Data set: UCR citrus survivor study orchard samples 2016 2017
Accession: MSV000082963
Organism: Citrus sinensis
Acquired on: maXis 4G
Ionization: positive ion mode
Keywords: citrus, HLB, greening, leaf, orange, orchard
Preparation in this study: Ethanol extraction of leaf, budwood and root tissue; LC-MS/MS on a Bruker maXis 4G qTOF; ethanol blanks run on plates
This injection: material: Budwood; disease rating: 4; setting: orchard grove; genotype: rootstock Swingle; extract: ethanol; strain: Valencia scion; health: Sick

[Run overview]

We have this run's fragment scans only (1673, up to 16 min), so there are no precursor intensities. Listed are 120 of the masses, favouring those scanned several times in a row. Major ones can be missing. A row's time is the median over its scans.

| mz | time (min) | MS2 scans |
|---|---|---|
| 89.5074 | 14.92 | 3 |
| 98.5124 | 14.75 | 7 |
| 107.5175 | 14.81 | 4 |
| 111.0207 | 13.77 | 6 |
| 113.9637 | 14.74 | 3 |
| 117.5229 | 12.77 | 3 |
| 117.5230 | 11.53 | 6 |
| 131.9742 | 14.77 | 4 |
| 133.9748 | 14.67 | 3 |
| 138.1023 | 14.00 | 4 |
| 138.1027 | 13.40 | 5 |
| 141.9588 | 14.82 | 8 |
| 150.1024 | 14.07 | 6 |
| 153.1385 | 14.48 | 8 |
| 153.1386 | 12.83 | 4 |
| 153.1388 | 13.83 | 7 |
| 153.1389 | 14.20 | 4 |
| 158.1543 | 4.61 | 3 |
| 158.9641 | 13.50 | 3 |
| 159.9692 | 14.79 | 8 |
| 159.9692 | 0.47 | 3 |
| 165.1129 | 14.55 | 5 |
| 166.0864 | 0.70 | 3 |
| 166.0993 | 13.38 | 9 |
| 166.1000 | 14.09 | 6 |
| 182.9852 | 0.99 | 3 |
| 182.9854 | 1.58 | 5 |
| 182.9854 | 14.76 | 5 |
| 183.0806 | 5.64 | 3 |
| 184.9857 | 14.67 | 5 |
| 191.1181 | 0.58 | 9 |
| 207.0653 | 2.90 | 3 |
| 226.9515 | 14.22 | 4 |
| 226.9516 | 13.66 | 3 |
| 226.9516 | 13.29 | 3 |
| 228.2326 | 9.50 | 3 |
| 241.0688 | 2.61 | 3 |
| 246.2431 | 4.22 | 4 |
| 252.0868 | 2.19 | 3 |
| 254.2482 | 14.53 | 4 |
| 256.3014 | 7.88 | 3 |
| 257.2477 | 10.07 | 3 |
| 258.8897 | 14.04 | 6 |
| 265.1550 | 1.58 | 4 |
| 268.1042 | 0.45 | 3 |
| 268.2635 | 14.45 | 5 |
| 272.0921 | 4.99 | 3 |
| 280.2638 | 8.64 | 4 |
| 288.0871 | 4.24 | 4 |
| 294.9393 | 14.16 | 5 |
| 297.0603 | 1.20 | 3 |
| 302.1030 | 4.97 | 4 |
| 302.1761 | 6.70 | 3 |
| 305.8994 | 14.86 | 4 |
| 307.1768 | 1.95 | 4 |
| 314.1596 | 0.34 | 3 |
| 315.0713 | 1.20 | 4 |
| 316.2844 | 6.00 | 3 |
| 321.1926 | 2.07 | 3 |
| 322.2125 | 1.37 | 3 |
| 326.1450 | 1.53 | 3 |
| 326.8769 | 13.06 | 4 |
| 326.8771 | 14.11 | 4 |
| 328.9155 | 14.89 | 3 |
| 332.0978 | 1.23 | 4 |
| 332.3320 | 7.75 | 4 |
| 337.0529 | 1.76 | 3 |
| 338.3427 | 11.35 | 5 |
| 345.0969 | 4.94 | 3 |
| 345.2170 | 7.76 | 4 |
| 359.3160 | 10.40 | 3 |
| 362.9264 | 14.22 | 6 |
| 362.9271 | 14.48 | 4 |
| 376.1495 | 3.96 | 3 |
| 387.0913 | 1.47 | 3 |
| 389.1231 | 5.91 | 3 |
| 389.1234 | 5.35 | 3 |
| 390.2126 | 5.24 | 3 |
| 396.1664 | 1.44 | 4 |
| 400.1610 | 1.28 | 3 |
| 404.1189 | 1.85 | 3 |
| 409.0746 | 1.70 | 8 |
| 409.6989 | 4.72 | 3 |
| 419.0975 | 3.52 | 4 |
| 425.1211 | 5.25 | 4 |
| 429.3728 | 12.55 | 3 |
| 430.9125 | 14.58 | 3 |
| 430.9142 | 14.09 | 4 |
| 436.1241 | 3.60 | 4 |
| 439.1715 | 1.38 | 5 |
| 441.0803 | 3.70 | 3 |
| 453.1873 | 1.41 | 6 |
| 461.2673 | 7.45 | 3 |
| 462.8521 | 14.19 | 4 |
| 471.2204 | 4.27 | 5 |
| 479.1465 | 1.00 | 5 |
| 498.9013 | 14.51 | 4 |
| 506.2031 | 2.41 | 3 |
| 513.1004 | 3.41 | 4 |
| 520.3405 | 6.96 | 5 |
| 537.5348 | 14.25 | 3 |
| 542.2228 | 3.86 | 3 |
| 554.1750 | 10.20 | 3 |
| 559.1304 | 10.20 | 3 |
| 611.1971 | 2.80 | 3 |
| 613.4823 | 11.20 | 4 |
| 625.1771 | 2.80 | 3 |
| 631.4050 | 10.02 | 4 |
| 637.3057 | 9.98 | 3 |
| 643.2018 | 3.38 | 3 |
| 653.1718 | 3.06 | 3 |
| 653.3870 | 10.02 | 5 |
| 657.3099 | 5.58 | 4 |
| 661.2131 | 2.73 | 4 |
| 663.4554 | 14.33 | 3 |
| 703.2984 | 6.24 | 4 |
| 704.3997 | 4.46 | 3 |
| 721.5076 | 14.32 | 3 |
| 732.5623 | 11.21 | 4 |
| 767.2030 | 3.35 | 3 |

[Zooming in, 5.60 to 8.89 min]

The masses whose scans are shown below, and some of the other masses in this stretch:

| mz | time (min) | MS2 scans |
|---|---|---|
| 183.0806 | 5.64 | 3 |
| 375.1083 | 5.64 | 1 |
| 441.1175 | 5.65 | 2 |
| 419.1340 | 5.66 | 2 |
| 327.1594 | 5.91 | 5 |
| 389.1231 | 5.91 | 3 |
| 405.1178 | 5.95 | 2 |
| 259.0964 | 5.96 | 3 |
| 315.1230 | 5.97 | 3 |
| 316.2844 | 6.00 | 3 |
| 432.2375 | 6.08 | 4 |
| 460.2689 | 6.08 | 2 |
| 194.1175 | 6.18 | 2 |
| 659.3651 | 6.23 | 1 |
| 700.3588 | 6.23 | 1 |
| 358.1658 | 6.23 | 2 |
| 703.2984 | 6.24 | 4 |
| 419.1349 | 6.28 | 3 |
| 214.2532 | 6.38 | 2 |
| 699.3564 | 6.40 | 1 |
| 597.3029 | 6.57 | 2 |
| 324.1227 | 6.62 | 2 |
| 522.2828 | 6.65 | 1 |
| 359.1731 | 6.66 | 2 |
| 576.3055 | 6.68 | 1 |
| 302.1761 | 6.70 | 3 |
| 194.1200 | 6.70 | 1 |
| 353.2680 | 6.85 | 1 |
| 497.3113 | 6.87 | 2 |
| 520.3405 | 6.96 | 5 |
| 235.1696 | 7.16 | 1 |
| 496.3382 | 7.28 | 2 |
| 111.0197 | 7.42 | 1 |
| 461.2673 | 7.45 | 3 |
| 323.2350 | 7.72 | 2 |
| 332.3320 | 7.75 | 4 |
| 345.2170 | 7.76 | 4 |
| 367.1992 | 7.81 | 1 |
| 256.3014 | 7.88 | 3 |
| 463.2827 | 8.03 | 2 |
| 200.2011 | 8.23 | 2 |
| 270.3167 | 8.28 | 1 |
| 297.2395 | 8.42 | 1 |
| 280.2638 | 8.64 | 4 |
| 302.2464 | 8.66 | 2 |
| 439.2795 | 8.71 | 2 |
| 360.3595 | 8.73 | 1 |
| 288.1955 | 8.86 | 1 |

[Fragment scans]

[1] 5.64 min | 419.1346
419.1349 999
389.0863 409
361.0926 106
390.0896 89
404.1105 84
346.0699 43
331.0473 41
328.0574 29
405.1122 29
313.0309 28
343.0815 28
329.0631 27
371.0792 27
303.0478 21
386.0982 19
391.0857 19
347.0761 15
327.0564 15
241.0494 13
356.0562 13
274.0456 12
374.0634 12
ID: [M+H]+ of C21H22O9; a weak lead is 7-Hydroxy-3,3',4',5,6,8-hexamethoxyflavone, COc1ccc(-c2oc3c(OC)c(O)c(OC)c(OC)c3c(=O)c2OC)cc1OC or something close to it. Confidence 0.53.
Assigned peaks: 419.1349 C21H23O9+ precursor; 389.0863 C19H17O9+ loss of C2H6; 361.0926 C18H17O8+ loss of C3H6O; 343.0815 C18H15O7+ loss of C3H8O2; 331.0473 C16H11O8+ loss of C5H12O; 329.0631 C17H13O7+ loss of C4H10O2; 303.0478 C15H11O7+

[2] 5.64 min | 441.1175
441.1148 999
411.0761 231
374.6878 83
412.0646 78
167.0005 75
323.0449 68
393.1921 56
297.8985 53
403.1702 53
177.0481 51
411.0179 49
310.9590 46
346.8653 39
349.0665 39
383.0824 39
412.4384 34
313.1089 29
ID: Appears at about the same time as scan 1, and together they fit one molecule, C21H22O9, as [M+H]+ there and [M+Na]+ here. The ion is then C21H22NaO9+.

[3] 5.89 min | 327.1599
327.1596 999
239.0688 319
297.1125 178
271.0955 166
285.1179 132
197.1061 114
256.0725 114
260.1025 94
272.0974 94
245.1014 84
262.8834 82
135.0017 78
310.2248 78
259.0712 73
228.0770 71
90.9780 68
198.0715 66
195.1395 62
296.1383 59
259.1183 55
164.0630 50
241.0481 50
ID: Best ion formula, uncertain: C20H23O4+.

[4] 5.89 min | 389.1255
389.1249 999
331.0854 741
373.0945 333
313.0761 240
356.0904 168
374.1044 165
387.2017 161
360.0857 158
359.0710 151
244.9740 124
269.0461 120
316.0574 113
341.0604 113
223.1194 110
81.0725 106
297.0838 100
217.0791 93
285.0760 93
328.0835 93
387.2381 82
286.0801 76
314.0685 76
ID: Best ion formula, uncertain: C20H21O8+.

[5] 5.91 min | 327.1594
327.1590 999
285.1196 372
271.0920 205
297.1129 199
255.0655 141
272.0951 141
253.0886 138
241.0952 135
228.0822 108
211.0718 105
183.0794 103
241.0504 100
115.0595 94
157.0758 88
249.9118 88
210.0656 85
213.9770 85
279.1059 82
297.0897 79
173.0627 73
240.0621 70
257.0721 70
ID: Ion formula C20H23O4+; adduct and structure open. This scan alone may not settle the call.

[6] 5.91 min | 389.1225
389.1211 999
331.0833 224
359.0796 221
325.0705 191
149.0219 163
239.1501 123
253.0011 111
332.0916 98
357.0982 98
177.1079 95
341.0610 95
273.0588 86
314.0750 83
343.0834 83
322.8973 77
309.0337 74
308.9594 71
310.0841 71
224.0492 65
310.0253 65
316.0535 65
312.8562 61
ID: Best ion formula, uncertain: C20H21O8+.

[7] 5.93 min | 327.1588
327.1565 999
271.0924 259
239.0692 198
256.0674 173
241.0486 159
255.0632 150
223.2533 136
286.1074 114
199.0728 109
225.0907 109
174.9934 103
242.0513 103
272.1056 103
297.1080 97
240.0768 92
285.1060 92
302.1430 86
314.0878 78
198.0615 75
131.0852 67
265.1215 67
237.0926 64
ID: Best ion formula, uncertain: C20H23O4+.

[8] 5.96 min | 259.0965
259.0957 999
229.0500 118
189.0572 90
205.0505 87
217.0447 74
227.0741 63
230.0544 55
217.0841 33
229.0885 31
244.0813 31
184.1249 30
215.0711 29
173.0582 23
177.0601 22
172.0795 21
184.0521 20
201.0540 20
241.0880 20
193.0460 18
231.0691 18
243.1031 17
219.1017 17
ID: Ion formula C15H15O4+; adduct and structure open.

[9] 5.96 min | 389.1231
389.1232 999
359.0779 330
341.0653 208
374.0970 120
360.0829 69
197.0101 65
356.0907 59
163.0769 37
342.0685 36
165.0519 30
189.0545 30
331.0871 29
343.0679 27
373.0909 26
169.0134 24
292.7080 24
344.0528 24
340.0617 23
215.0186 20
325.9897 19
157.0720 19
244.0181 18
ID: Tentative: 5-Demethylnobiletin (C20H20O8, [M+H]+), O(C)c1cc(-c2cc(=O)c3c(O)c(OC)c(OC)c(OC)c3o2)ccc1OC, or a close isomer.
Assigned peaks: 389.1232 C20H21O8+ precursor; 373.0909 C19H17O8+ loss of CH4; 359.0779 C18H15O8+ loss of C2H6; 341.0653 C18H13O7+; 215.0186 C8H7O7+; 169.0134 C7H5O5+

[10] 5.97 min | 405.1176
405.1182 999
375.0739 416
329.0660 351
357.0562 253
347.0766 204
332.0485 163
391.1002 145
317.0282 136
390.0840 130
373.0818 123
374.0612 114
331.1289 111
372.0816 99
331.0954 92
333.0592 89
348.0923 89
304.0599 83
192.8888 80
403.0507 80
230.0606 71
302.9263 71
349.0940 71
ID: Likely formula C20H20O9 ([M+H]+, ion C20H21O9+).

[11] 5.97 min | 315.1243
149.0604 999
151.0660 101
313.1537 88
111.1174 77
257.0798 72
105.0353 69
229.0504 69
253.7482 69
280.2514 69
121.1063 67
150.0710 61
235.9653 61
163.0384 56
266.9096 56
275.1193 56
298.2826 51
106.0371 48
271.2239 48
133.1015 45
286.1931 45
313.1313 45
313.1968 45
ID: Likely formula C18H18O5 ([M+H]+, ion C18H19O5+). This scan alone may not settle the call. Confidence 0.75.
Assigned peaks: 257.0798 C15H13O4+ loss of C3H6O; 229.0504 C13H9O4+ loss of C5H10O; 163.0384 C9H7O3+; 149.0604 C9H9O2+; 133.1015 C10H13+
Structure candidates for C18H18O5 [M+H]+, most likely first: 0.37 Diethylene glycol dibenzoate, O=C(OCCOCCOC(=O)c1ccccc1)c1ccccc1; 0.63 something else

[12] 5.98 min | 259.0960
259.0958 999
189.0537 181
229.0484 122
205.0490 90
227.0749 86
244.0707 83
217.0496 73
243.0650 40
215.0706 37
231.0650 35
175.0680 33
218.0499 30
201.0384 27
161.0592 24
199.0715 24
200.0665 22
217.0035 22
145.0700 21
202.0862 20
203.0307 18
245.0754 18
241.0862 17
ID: Likely formula C15H14O4 ([M+H]+, ion C15H15O4+). Confidence 0.81.
Assigned peaks: 259.0958 C15H15O4+ precursor; 243.0650 C14H11O4+ loss of CH4; 241.0862 C15H13O3+ loss of H2O; 231.0650 C13H11O4+ loss of C2H4; 229.0484 C13H9O4+ loss of C2H6; 217.0496 C12H9O4+ loss of C3H6; 215.0706 C13H11O3+ loss of C2H4O; 205.0490 C11H9O4+ loss of C4H6; 189.0537 C11H9O3+ loss of C4H6O; 161.0592 C10H9O2+ loss of C5H6O2

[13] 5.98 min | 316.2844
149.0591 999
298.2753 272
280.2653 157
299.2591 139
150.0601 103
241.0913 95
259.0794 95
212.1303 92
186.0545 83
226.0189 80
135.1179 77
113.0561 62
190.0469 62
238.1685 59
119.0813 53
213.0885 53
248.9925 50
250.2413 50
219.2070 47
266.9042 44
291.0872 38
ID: Neutral losses: NH3 to 299.2591, H2O to 298.2753. Formula: undetermined. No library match.

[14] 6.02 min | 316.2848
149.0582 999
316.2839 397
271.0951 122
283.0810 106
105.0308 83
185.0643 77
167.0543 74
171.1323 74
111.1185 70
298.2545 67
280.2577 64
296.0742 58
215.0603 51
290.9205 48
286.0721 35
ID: Ion formula C18H38NO3+; adduct and structure open. This scan alone may not settle the call. Some main peaks are unassigned, so the spectrum may be mixed.

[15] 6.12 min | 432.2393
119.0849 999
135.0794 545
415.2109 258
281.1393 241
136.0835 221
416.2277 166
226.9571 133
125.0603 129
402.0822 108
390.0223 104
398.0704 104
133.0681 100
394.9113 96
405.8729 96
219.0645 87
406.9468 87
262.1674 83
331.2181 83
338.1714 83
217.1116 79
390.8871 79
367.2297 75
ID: Best ion formula, uncertain: C24H34NO6+. Confidence 0.60.
Assigned peaks: 415.2109 C24H31O6+ loss of NH3; 281.1393 C15H21O5+; 219.0645 C12H11O4+; 135.0794 C9H11O+; 125.0603 C7H9O2+; 119.0849 C9H11+

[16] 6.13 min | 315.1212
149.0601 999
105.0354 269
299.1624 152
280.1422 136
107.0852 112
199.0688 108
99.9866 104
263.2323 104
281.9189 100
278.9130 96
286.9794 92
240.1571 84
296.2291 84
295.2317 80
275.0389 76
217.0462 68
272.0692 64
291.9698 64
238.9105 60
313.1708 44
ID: Likely Diethylene glycol dibenzoate, O=C(OCCOCCOC(=O)c1ccccc1)c1ccccc1 (C18H18O5, [M+H]+). Confidence 0.81.
Assigned peaks: 149.0601 C9H9O2+; 107.0852 C8H11+
Structure candidates for C18H18O5 [M+H]+, most likely first: 0.81 Diethylene glycol dibenzoate, O=C(OCCOCCOC(=O)c1ccccc1)c1ccccc1; 0.19 something else

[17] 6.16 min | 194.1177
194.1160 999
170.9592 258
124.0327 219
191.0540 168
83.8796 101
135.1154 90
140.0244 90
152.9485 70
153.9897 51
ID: Best ion formula, uncertain: C11H16NO2+.

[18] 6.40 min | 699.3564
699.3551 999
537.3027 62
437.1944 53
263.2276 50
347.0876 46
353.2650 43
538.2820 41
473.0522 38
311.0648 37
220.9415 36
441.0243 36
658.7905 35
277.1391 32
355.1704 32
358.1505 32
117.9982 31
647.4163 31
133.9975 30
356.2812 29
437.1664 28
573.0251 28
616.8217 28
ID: Best ion formula, uncertain: C33H56NaO14+.

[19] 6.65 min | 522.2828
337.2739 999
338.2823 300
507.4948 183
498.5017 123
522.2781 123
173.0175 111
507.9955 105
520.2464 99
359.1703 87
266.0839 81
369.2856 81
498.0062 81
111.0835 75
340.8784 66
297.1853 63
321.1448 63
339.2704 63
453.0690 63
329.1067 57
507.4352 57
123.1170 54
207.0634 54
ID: Tentatively the lipid LPS 18:2 (C24H44NO9P, [M+H]+). Confidence 0.58.
Assigned peaks: 522.2781 C24H45NO9P+ precursor; 338.2823 C17H41NO3P+; 337.2739 C21H37O3+; 321.1448 C14H26O6P+; 207.0634 C11H11O4+; 123.1170 C9H15+

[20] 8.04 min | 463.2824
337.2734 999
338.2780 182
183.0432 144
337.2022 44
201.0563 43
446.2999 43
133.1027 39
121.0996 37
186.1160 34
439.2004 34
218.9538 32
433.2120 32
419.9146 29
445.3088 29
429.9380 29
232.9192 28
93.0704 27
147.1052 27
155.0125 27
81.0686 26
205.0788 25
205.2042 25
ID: Likely formula C23H43O7P ([M+H]+, ion C23H44O7P+). Confidence 0.91. Likely class: Glycerophospholipids.
Assigned peaks: 337.2734 C21H37O3+; 183.0432 C12H7O2+
Structure candidates for C23H43O7P [M+H]+, most likely first: 0.50 CCCCCC=CCC=CCCCCCCCC(=O)OCC(O)COP(=O)(O)OCC; 0.04 CCCCCC=CCC=CCCCCCCCC(=O)OCC(O)COP(=O)(OC)OC (in silico); 0.03 CCCCCC=CCC=CCCCCCCCC(=O)OC(CO)COP(=O)(O)OCC (in silico); 0.43 something else

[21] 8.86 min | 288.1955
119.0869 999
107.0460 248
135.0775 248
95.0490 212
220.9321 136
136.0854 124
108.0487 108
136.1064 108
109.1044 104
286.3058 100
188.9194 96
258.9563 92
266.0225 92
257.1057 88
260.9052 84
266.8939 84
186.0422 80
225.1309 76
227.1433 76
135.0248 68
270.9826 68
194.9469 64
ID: Best ion formula, uncertain: C18H26NO2+.

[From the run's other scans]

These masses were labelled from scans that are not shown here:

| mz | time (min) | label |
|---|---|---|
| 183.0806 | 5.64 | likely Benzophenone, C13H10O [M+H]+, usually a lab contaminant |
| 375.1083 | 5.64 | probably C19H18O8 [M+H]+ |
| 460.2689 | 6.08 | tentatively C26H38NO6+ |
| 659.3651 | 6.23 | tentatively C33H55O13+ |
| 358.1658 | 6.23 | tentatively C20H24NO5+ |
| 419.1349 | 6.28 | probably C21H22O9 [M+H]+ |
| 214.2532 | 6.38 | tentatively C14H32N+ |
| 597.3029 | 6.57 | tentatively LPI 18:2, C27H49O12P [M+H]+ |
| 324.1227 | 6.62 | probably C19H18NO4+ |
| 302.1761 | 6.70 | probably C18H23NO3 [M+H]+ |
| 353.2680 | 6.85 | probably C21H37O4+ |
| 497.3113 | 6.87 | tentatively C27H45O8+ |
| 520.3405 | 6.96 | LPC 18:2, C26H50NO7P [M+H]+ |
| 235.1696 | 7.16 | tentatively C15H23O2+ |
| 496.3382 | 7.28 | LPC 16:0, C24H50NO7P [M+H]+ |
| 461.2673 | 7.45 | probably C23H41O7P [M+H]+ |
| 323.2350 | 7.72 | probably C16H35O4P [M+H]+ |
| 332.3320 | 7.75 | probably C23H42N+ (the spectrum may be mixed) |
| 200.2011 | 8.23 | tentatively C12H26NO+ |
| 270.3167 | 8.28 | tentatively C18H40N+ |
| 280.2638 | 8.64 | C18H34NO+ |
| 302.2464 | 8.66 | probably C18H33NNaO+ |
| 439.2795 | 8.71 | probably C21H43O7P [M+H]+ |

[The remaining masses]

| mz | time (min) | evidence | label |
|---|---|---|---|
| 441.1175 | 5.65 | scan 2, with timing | probably [M+Na]+ of the molecule that gives 419.1340 (tentatively 7-Hydroxy-3,3',4',5,6,8-hexamethoxyflavone or an isomer) |
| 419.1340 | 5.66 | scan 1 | tentatively 7-Hydroxy-3,3',4',5,6,8-hexamethoxyflavone or an isomer, C21H22O9 [M+H]+ |
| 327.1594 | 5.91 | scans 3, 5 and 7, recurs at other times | tentatively C20H23O4+ (perhaps background, or a peak's tail) |
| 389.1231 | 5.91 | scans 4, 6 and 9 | tentatively 5-Demethylnobiletin or an isomer, C20H20O8 [M+H]+ |
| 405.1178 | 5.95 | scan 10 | probably C20H20O9 [M+H]+ |
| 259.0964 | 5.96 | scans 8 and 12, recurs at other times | probably C15H14O4 [M+H]+ (perhaps background, or a peak's tail) |
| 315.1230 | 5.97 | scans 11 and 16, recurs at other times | likely Diethylene glycol dibenzoate, C18H18O5 [M+H]+, usually a lab contaminant (perhaps background, or a peak's tail) |
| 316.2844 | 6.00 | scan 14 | probably C18H38NO3+ (the spectrum may be mixed) |
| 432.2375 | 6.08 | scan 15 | tentatively C24H34NO6+ |
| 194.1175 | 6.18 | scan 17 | tentatively C11H16NO2+ |
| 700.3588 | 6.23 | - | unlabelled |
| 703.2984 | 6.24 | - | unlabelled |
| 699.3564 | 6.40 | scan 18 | tentatively C33H56NaO14+ |
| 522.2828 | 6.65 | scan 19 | tentatively LPS 18:2, C24H44NO9P [M+H]+ |
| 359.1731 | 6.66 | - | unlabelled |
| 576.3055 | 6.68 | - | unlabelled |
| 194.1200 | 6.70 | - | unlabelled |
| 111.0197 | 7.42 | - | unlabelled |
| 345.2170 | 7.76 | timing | probably [M+Na]+ of the molecule that gives 323.2350 (C16H35O4P) |
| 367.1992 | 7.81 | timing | probably [M+2Na-H]+ of the molecule that gives 323.2350 (C16H35O4P) |
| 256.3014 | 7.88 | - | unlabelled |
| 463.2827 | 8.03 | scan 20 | probably C23H43O7P [M+H]+ |
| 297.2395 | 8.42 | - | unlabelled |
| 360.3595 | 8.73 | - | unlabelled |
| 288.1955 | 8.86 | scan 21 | tentatively C18H26NO2+ |

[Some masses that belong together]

- At 5.66 min, 2 masses probably come from one molecule, tentatively 7-Hydroxy-3,3',4',5,6,8-hexamethoxyflavone or an isomer (C21H22O9): 419.1340 [M+H]+ and 441.1175 [M+Na]+.
- At 7.72 min, 3 masses probably come from one molecule, C16H35O4P: 323.2350 [M+H]+, 345.2170 [M+Na]+ and 367.1992 [M+2Na-H]+.